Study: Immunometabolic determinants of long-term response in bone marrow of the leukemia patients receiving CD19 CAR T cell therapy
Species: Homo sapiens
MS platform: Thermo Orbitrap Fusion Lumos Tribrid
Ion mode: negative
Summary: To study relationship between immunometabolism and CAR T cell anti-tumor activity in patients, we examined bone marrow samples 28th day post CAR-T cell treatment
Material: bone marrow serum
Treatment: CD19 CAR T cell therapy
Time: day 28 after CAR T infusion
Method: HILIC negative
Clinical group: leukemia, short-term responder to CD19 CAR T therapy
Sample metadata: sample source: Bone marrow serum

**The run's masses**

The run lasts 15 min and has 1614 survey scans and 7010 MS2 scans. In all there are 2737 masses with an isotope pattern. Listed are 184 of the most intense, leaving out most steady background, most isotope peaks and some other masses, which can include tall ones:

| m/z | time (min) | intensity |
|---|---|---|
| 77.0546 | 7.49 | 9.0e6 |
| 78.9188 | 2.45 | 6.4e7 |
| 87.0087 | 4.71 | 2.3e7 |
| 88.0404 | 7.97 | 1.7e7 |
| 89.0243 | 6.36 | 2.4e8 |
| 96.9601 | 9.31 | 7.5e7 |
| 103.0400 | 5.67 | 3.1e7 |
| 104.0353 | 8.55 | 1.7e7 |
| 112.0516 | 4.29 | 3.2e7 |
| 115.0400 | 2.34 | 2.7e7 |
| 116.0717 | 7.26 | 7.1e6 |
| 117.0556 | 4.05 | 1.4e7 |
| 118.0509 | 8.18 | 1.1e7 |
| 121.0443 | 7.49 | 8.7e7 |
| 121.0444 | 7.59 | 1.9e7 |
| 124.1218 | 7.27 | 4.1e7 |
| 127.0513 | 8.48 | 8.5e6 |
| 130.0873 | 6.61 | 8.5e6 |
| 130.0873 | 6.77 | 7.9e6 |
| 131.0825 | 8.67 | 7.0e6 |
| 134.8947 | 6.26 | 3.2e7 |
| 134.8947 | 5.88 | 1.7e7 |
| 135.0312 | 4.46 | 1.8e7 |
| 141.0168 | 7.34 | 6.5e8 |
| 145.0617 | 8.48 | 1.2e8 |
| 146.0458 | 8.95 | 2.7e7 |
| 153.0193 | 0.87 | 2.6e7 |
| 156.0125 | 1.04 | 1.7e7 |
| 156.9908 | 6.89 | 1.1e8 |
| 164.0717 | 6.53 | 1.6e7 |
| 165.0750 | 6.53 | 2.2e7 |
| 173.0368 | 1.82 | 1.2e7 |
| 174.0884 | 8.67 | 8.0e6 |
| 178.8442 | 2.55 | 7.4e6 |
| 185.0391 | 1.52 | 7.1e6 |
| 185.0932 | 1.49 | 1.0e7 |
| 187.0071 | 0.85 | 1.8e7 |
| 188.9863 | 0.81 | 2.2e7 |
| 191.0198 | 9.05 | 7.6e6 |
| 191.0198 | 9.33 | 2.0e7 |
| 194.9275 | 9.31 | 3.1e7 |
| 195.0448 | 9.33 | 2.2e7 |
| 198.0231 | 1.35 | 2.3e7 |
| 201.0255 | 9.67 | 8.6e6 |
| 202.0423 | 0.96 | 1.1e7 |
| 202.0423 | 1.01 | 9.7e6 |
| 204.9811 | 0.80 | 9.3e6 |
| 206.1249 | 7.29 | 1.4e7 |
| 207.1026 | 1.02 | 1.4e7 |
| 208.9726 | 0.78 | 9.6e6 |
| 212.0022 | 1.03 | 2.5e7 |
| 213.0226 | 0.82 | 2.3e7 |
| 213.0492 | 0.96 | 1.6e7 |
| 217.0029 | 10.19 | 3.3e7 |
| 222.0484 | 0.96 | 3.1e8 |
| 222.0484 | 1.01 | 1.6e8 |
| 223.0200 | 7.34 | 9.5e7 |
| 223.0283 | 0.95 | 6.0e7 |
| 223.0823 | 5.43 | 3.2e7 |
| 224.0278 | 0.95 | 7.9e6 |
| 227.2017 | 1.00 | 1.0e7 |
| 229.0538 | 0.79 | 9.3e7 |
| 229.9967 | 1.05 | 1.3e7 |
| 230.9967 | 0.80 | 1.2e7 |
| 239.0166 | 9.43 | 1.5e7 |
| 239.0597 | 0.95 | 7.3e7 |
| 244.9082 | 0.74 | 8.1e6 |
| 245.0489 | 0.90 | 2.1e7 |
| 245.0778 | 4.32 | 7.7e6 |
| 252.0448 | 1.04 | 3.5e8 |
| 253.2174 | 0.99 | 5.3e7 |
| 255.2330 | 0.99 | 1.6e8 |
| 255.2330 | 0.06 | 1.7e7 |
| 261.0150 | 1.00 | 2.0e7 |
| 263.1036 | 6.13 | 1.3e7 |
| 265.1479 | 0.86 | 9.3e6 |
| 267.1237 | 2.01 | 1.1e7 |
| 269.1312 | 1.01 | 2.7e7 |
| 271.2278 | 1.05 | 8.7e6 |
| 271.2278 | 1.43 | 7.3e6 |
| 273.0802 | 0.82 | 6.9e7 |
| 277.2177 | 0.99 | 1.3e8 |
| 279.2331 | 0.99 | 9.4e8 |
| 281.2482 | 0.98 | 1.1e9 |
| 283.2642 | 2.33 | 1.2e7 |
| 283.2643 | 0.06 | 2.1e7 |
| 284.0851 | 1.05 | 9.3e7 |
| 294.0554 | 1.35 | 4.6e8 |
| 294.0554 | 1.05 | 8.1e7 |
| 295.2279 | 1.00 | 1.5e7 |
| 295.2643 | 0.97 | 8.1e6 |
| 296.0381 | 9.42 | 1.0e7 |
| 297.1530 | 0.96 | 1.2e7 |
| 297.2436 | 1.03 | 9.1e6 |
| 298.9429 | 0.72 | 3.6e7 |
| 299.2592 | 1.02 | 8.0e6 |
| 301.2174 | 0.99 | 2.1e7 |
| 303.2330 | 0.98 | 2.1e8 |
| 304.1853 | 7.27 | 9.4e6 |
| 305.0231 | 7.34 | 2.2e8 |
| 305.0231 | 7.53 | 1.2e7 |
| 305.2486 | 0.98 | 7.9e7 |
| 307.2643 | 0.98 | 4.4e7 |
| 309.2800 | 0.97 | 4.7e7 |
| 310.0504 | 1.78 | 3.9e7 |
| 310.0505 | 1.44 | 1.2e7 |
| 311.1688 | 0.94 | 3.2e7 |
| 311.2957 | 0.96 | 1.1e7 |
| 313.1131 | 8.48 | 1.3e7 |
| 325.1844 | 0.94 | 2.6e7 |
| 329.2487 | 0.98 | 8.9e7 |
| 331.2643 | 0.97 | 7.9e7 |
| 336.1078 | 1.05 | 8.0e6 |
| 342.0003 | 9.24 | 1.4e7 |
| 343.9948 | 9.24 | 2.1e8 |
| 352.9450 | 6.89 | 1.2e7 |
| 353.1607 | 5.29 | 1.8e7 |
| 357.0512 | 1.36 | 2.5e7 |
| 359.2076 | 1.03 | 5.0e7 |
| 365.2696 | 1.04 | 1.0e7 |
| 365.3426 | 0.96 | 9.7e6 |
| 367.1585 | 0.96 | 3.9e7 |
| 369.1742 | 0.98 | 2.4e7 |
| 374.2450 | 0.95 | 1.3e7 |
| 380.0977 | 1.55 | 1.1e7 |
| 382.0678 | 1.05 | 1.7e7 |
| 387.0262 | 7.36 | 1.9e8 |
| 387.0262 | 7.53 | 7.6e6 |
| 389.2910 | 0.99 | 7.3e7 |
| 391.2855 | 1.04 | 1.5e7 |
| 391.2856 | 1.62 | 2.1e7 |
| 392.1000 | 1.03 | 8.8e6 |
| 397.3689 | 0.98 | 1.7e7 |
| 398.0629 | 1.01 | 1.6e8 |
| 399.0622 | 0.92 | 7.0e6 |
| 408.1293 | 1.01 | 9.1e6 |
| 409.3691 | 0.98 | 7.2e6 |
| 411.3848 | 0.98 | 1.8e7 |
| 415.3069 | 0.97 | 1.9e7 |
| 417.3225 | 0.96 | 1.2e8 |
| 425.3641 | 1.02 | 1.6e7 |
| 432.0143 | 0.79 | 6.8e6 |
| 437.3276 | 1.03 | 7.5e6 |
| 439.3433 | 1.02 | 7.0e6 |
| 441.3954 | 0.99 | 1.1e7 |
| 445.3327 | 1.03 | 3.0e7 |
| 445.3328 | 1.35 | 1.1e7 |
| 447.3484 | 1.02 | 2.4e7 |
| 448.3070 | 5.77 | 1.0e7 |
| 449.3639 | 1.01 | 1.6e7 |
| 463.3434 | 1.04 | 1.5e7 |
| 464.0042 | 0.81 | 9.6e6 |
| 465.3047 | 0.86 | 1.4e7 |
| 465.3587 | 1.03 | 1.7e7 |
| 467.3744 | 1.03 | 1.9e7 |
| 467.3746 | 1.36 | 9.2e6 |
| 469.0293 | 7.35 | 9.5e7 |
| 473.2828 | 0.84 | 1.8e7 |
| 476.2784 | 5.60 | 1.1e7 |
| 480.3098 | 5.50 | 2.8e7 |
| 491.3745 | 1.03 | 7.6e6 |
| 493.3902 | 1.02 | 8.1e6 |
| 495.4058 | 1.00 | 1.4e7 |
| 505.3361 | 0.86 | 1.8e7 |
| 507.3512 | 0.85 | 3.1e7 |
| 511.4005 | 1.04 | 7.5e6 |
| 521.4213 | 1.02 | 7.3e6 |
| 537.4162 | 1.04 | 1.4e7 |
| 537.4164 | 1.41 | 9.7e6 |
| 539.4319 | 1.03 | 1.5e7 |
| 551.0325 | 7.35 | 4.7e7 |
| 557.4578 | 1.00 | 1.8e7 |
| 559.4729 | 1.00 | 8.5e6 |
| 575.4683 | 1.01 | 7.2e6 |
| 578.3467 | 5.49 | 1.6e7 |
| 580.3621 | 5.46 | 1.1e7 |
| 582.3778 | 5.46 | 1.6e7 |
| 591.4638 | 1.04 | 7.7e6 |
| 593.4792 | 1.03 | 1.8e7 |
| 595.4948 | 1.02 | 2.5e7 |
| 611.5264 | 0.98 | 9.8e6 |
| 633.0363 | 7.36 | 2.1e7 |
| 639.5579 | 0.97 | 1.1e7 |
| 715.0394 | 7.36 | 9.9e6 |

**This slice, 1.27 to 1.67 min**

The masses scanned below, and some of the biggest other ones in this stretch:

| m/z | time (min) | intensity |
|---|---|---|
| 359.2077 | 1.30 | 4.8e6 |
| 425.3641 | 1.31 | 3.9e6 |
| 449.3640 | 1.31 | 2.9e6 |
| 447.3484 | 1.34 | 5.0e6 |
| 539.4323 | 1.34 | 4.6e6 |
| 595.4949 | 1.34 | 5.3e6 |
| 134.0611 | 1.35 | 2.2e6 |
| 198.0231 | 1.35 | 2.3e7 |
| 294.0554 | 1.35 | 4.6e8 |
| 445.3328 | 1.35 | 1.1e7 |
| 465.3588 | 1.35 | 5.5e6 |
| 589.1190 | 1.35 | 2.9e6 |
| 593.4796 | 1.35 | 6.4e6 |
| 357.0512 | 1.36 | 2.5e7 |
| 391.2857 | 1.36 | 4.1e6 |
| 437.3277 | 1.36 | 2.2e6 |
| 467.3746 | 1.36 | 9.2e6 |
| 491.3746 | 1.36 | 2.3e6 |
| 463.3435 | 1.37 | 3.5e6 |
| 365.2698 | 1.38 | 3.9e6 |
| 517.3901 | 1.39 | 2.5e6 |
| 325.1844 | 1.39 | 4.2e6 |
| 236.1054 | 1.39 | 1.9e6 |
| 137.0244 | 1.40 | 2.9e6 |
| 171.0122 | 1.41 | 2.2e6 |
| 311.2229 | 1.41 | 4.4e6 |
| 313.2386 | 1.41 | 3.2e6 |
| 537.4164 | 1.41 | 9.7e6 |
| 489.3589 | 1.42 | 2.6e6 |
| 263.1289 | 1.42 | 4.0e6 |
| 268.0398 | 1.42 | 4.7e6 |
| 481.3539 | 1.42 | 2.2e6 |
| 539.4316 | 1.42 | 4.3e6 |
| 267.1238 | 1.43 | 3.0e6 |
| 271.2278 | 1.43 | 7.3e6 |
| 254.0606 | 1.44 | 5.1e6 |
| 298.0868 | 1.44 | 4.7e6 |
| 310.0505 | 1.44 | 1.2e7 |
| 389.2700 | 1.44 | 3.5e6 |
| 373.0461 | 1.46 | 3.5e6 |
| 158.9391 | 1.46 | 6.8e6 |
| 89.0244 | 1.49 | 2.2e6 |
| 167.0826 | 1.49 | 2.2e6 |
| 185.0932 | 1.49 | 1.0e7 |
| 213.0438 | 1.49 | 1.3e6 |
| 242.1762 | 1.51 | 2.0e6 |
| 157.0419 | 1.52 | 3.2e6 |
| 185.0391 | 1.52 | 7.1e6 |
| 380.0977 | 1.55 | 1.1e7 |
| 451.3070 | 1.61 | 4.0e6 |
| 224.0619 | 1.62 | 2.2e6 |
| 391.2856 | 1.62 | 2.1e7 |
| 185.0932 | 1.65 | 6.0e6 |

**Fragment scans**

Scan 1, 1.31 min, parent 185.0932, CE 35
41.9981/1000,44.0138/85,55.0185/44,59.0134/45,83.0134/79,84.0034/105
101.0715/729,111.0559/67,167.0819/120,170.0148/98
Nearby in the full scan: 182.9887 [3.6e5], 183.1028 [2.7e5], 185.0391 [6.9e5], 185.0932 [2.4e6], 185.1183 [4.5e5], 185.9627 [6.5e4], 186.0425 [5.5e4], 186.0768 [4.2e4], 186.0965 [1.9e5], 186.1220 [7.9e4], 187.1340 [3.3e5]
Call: C8H13N2O3-; most likely C8H14N2O3 as [M-H]-. No structure assigned. Class: Carboxylic acids and derivatives.
Annotated peaks:
- 167.0819 C8H11N2O2- loss of H2O
- 111.0559 C5H7N2O- loss of C3H6O2
- 101.0715 C4H9N2O- loss of C4H4O2
- 83.0134 C4H3O2-
- 59.0134 C2H3O2-
- 55.0185 C3H3O-
- 44.0138 CH2NO-
- 41.9981 CNO-

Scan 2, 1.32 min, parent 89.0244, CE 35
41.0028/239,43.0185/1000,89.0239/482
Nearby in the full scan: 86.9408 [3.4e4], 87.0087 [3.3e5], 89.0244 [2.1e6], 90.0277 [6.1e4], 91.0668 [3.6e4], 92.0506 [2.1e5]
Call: Ion formula C3H5O3-; adduct and structure open.
Annotated peaks:
- 89.0239 precursor
- 43.0185 C2H3O- loss of CH2O2
- 41.0028 C2HO- loss of CH4O2

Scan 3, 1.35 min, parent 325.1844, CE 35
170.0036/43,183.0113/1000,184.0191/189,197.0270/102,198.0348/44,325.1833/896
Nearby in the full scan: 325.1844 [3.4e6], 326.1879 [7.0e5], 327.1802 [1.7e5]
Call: Tentatively 4-dodecan-6-ylbenzenesulfonic acid, CCCCCCC(CCCCC)c1ccc(S(=O)(=O)O)cc1 or a related isomer (C18H30O3S, [M-H]-).
Annotated peaks:
- 325.1833 precursor
- 197.0270 C9H9O3S-
- 184.0191 C8H8O3S-•
- 183.0113 C8H7O3S-

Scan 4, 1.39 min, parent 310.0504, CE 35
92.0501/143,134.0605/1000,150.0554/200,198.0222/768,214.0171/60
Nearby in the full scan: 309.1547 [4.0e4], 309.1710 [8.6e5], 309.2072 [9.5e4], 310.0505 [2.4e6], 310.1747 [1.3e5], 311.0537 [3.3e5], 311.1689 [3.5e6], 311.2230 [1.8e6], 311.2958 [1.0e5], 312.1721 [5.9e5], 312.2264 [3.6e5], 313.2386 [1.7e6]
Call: C12H12N3O5S-; most likely C12H13N3O5S as [M-H]-. No structure assigned. Class: Benzene and substituted derivatives.
Annotated peaks:
- 214.0171 C8H8NO4S- loss of C4H4N2O
- 198.0222 C8H8NO3S-
- 150.0554 C8H8NO2-
- 134.0605 C8H8NO-
- 92.0501 C6H6N-
Structure candidates for C12H13N3O5S [M-H]-, most likely first:
- N4-acetyl-5-hydroxysulfamethoxazole*, CC(=O)Nc1ccc(S(=O)(=O)Nc2cc(CO)on2)cc1: 0.32
- COc1cc(NS(=O)(=O)c2ccc(NC(C)=O)cc2)no1 (in silico): 0.03
- not listed: 0.65

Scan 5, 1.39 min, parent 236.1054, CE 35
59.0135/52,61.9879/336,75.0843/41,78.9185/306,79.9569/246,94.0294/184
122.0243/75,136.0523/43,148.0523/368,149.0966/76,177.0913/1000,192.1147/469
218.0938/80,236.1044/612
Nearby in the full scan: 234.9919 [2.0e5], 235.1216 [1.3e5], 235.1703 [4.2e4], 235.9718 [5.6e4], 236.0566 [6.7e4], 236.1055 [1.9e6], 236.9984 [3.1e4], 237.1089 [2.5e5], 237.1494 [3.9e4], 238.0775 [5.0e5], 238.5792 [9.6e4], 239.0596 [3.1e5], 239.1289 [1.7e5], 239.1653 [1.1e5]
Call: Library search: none. Tentative formulas, best first: C9H19NO4P-, score 0.17. Neutral losses: CO2 to 192.1147. Small ions: 94.0294 C5H4NO-, 59.0135 C2H3O2-.

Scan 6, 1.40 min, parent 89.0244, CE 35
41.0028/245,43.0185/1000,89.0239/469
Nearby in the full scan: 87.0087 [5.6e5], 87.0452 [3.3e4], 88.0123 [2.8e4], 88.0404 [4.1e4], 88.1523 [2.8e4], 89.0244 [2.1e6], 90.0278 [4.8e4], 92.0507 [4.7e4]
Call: Ion formula C3H5O3-; adduct and structure open.
Annotated peaks:
- 89.0239 precursor
- 43.0185 C2H3O- loss of CH2O2
- 41.0028 C2HO- loss of CH4O2

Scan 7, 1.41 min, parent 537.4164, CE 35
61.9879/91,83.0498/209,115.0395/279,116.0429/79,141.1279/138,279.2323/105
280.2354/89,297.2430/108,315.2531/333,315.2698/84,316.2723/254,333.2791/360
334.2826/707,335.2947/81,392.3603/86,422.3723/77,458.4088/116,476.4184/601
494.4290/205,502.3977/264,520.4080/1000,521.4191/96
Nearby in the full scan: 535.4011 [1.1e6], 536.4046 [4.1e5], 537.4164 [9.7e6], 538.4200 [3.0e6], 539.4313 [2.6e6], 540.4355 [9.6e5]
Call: Ion formula C32H57O6-; adduct and structure open. This scan alone may not settle the call. Much of the strong signal is not assigned to this ion.

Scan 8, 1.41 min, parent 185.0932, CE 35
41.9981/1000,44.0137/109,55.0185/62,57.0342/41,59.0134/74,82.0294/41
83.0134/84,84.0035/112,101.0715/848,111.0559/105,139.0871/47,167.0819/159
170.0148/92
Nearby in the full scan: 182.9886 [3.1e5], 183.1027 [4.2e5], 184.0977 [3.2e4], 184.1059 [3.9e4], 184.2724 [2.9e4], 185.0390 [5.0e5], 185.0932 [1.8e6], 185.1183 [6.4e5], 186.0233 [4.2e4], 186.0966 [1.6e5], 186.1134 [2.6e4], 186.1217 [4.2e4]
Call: Ion formula C8H13N2O3-; adduct and structure open. Class: Carboxylic acids and derivatives.
Annotated peaks:
- 167.0819 C8H11N2O2- loss of H2O
- 139.0871 C7H11N2O- loss of CH2O2
- 111.0559 C5H7N2O- loss of C3H6O2
- 101.0715 C4H9N2O- loss of C4H4O2
- 83.0134 C4H3O2-
- 82.0294 C4H4NO-
- 59.0134 C2H3O2-
- 57.0342 C3H5O-
- 55.0185 C3H3O-
- 44.0137 CH2NO-
- 41.9981 CNO-

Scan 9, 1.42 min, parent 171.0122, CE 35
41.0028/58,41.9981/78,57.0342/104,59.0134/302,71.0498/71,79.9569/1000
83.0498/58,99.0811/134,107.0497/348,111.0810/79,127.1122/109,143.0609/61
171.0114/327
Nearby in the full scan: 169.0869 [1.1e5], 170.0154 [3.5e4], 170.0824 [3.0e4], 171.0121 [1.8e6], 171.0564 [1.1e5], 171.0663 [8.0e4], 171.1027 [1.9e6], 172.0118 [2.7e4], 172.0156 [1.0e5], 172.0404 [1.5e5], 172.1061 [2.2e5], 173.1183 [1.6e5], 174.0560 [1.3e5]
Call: [M-H]- of C7H8O3S, probably p-Toluenesulfonic acid, Cc1ccc(S(=O)(=O)O)cc1. Class: Benzene and substituted derivatives. The spectrum may be mixed.
Annotated peaks:
- 171.0114 precursor
- 107.0497 C7H7O- loss of O2S
- 83.0498 C5H7O- loss of C2O2S
- 71.0498 C4H7O- loss of C3O2S
- 59.0134 C2H3O2-
- 57.0342 C3H5O-
- 41.0028 C2HO-
Structure candidates for C7H8O3S [M-H]-, most likely first:
- p-Toluenesulfonic acid, Cc1ccc(S(=O)(=O)O)cc1: 0.80
- 2-Methylbenzenesulfonic acid, Cc1ccccc1S(=O)(=O)O: 0.05
- not listed: 0.15

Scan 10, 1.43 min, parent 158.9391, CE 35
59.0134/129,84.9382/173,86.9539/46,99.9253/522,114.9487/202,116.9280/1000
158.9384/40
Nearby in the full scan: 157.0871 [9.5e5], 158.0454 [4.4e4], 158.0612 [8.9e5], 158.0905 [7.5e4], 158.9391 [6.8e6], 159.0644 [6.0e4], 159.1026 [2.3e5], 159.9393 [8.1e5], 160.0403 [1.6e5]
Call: Likely inorganic or metal-containing ion.

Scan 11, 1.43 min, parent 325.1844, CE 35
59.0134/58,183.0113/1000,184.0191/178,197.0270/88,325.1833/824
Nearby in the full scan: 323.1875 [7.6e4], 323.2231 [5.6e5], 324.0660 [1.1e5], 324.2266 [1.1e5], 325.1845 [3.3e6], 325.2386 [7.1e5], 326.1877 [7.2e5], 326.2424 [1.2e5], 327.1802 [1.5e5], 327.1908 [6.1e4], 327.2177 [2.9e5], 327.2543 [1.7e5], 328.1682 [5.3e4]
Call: Tentatively 4-dodecan-6-ylbenzenesulfonic acid, CCCCCCC(CCCCC)c1ccc(S(=O)(=O)O)cc1 or a related isomer (C18H30O3S, [M-H]-). Class: Benzene and substituted derivatives.
Annotated peaks:
- 325.1833 precursor
- 197.0270 C9H9O3S-
- 184.0191 C8H8O3S-•
- 183.0113 C8H7O3S-
- 59.0134 C2H3O2-

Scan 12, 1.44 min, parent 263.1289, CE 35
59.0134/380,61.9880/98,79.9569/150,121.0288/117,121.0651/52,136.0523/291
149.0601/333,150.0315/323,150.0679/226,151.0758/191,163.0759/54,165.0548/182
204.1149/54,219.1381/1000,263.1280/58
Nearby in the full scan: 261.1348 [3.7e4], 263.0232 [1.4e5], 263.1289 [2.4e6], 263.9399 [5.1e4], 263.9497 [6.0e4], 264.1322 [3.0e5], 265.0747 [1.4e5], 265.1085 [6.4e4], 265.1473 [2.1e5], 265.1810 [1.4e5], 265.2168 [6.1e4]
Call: Tentatively Gamma-CEHC, Cc1c(O)cc2c(c1C)OC(C)(CCC(=O)O)CC2 or a related isomer (C15H20O4, [M-H]-).
Annotated peaks:
- 263.1280 precursor
- 219.1381 C14H19O2- loss of CO2
- 165.0548 C9H9O3- loss of C6H10O
- 163.0759 C10H11O2-
- 151.0758 C9H11O2-
- 150.0679 C9H10O2-•
- 150.0315 C8H6O3-•
- 149.0601 C9H9O2-
- 136.0523 C8H8O2-•
- 121.0651 C8H9O-
- 121.0288 C7H5O2-
- 59.0134 C2H3O2-
Structure candidates for C15H20O4 [M-H]-, most likely first:
- Gamma-CEHC, Cc1c(O)cc2c(c1C)OC(C)(CCC(=O)O)CC2: 0.10
- Cc1c(C)c2c(c(C)c1O)CCC(C)(CC(=O)O)O2: 0.06
- Cc1cc(O)c(C)c2c1OC(C)(CCC(=O)O)CC2: 0.03
- not listed: 0.81

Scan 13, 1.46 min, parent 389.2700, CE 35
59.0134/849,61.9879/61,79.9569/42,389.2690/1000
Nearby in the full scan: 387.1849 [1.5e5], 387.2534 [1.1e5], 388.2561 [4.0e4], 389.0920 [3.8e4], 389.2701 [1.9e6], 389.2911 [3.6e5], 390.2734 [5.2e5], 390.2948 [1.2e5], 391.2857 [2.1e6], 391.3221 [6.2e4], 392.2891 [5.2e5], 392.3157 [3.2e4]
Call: Ion formula probably C24H37O4-.
Annotated peaks:
- 389.2690 precursor
- 59.0134 C2H3O2-

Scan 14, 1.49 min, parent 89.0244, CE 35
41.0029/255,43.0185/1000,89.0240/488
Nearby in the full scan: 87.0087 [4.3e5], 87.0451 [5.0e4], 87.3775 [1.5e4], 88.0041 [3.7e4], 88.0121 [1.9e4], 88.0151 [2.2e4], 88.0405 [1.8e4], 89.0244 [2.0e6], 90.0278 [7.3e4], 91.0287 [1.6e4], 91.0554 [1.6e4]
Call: Ion formula C3H5O3-; adduct and structure open.
Annotated peaks:
- 89.0240 precursor
- 43.0185 C2H3O- loss of CH2O2
- 41.0029 C2HO- loss of CH4O2

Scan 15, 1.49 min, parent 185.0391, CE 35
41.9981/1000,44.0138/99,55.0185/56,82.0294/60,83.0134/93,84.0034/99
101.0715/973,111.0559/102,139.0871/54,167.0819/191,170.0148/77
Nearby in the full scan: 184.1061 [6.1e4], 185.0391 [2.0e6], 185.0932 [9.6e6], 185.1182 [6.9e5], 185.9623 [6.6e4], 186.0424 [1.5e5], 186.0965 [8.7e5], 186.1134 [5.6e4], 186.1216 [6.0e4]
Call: Ion formula probably C7H9N2O2S-. The spectrum may be mixed.

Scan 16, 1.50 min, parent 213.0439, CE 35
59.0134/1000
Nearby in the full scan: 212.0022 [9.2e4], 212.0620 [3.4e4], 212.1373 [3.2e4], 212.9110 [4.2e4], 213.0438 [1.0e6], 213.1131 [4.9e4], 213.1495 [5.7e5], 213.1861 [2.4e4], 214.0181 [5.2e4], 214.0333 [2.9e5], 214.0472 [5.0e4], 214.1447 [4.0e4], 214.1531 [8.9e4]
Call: Ion formula probably C6H13O6S-.
Annotated peaks:
- 59.0134 C2H3O2-

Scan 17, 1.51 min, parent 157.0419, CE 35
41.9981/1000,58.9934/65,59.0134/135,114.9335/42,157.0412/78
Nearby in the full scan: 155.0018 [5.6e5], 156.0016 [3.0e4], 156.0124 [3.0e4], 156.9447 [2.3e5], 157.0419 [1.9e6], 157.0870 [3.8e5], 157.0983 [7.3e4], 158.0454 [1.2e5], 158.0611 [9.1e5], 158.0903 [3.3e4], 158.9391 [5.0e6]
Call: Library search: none. Tentative formulas, best first: C6H6FN2O2-, score 0.09.

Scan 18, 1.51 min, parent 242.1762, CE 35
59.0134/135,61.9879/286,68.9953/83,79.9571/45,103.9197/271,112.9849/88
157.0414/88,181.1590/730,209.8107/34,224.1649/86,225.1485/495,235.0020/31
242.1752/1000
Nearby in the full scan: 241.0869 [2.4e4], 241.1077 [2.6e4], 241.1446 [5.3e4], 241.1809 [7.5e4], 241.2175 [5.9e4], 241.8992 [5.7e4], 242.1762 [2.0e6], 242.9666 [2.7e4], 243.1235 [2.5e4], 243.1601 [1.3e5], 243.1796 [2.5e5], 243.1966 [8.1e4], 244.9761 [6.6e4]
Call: Ion formula C13H24NO3-; adduct and structure open.
Annotated peaks:
- 242.1752 precursor
- 225.1485 C13H21O3- loss of NH3
- 224.1649 C13H22NO2- loss of H2O
- 181.1590 C12H21O- loss of CH3NO2
- 59.0134 C2H3O2-

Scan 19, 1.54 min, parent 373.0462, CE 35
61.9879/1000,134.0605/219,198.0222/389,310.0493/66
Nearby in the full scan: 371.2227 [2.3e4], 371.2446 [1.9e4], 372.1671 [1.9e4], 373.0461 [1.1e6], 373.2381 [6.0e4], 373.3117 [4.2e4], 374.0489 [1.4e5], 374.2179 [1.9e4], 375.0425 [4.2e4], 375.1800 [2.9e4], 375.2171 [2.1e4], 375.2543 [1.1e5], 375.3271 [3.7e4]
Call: Elutes with scan 4, and the two masses fit one molecule, C12H13N3O5S, as [M-H]- there and [M+NO3]- here. The ion is then C12H13N4O8S-.
Annotated peaks:
- 198.0222 C8H8NO3S-
- 134.0605 C8H8NO-

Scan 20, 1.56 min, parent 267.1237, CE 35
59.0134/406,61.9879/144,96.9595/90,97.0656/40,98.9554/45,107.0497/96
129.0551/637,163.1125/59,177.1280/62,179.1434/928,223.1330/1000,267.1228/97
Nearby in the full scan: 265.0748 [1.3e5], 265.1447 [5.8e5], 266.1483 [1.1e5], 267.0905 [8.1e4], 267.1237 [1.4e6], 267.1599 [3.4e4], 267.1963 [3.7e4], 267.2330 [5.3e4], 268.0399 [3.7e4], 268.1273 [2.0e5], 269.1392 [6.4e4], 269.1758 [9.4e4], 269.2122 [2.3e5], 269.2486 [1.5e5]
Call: Ion formula C14H19O5-; adduct and structure open.
Annotated peaks:
- 267.1228 precursor
- 223.1330 C13H19O3- loss of CO2
- 179.1434 C12H19O- loss of C2O4
- 177.1280 C12H17O- loss of C2H2O4
- 163.1125 C11H15O-
- 129.0551 C6H9O3-
- 107.0497 C7H7O-
- 97.0656 C6H9O-
- 59.0134 C2H3O2-

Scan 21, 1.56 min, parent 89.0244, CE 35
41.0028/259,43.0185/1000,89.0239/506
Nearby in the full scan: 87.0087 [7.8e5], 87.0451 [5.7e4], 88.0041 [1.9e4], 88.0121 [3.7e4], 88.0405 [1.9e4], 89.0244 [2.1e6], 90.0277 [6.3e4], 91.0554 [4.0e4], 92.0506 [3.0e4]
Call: Ion formula C3H5O3-; adduct and structure open.
Annotated peaks:
- 89.0239 precursor
- 43.0185 C2H3O- loss of CH2O2
- 41.0028 C2HO- loss of CH4O2

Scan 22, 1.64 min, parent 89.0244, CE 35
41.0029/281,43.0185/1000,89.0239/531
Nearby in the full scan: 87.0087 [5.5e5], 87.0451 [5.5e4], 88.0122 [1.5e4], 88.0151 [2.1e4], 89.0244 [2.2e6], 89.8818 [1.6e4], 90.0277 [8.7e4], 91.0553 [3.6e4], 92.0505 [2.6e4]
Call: Ion formula C3H5O3-; adduct and structure open.
Annotated peaks:
- 89.0239 precursor
- 43.0185 C2H3O- loss of CH2O2
- 41.0029 C2HO- loss of CH4O2

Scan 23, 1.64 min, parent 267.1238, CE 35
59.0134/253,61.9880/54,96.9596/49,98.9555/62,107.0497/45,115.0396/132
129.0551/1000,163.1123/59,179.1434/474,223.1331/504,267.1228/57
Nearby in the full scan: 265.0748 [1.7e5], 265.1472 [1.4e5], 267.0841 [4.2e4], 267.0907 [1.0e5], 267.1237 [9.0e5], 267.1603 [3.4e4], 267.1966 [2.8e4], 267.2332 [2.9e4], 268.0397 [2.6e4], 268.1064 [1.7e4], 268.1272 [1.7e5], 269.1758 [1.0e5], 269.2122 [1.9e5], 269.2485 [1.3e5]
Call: C14H19O5-; most likely C14H20O5 as [M-H]-. No structure assigned.
Annotated peaks:
- 267.1228 precursor
- 223.1331 C13H19O3- loss of CO2
- 179.1434 C12H19O- loss of C2O4
- 163.1123 C11H15O-
- 129.0551 C6H9O3-
- 115.0396 C5H7O3-
- 107.0497 C7H7O-
- 59.0134 C2H3O2-
Structure candidates for C14H20O5 [M-H]-, most likely first:
- CCCCCc1oc(CCC(=O)O)c(C(=O)O)c1C: 0.43
- 2-(2-carboxyethyl)-4,5-dipropylfuran-3-carboxylic acid, CCCc1oc(CCC(=O)O)c(C(=O)O)c1CCC: 0.04
- not listed: 0.53

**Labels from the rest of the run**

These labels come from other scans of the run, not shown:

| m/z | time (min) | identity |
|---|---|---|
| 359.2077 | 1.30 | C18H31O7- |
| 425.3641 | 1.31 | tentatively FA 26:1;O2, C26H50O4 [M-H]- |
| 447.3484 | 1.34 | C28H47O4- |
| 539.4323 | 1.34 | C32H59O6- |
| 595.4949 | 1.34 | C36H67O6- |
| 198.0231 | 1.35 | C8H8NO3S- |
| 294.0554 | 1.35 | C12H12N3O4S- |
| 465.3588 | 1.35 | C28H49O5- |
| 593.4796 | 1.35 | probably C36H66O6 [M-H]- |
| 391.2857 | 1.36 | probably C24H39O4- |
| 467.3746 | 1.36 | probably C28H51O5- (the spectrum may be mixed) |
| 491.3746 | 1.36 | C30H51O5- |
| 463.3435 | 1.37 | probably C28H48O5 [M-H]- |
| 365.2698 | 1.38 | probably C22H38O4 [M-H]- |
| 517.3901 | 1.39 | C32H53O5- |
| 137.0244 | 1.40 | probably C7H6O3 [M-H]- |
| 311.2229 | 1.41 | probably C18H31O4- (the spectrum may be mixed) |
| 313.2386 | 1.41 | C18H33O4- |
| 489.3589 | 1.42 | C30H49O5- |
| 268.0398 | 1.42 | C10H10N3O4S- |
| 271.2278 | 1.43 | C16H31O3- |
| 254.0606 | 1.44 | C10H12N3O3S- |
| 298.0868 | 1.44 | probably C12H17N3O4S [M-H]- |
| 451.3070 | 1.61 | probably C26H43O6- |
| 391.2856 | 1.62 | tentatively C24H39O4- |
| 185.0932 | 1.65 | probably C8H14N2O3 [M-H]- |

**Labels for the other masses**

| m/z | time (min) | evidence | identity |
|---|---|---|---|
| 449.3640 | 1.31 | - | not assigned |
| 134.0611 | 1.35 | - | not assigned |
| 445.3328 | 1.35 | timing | probably [M-H-H2O]- of the molecule that gives 463.3435 (C28H48O5) |
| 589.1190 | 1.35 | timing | probably [2M-H]- of the molecule that gives 294.0554 (C12H13N3O4S) |
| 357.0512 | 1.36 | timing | probably [M+NO3]- of the molecule that gives 294.0554 (C12H13N3O4S) |
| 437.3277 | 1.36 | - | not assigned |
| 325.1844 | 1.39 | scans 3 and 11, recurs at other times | tentatively 4-dodecan-6-ylbenzenesulfonic acid or an isomer, C18H30O3S [M-H]-, usually a lab contaminant (perhaps background, or a peak's tail) |
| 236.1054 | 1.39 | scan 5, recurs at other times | not assigned (perhaps background, or a peak's tail) |
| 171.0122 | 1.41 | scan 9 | likely p-Toluenesulfonic acid, C7H8O3S [M-H]- (the spectrum may be mixed), usually a lab contaminant |
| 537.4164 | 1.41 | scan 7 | probably C32H57O6- (the spectrum may be mixed) |
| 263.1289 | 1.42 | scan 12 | tentatively Gamma-CEHC or an isomer, C15H20O4 [M-H]- |
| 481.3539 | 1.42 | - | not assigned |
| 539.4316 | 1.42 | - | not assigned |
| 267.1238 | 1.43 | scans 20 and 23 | probably C14H20O5 [M-H]- |
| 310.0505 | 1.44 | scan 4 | probably C12H13N3O5S [M-H]- |
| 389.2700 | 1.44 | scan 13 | tentatively C24H37O4- |
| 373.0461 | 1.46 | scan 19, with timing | probably [M+NO3]- of the molecule that gives 310.0505 (C12H13N3O5S) |
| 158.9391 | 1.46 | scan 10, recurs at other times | probably an inorganic or metal-containing ion (perhaps background, or a peak's tail) |
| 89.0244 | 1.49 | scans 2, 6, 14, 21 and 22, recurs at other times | C3H5O3- (perhaps background, or a peak's tail) |
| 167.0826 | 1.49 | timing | probably [M-H-H2O]- of the molecule that gives 185.0932 (C8H14N2O3) |
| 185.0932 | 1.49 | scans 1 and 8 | probably C8H14N2O3 [M-H]- |
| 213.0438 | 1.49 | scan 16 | tentatively C6H13O6S- |
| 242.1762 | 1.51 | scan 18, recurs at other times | C13H24NO3- (perhaps background, or a peak's tail) |
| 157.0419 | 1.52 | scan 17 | not assigned |
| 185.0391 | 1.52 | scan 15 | tentatively C7H9N2O2S- (the spectrum may be mixed) |
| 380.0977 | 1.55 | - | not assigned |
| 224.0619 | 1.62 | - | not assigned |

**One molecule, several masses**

- At 1.35 min, 3 masses probably come from one molecule, C12H13N3O4S: 294.0554 [M-H]-, 357.0512 [M+NO3]- and 589.1190 [2M-H]-.
- At 1.37 min, 2 masses probably come from one molecule, C28H48O5: 463.3435 [M-H]- and 445.3328 [M-H-H2O]-.
- At 1.44 min, 2 masses probably come from one molecule, C12H13N3O5S: 310.0505 [M-H]- and 373.0461 [M+NO3]-.
- At 1.49 min, 2 masses probably come from one molecule, C8H14N2O3: 185.0932 [M-H]- and 167.0826 [M-H-H2O]-.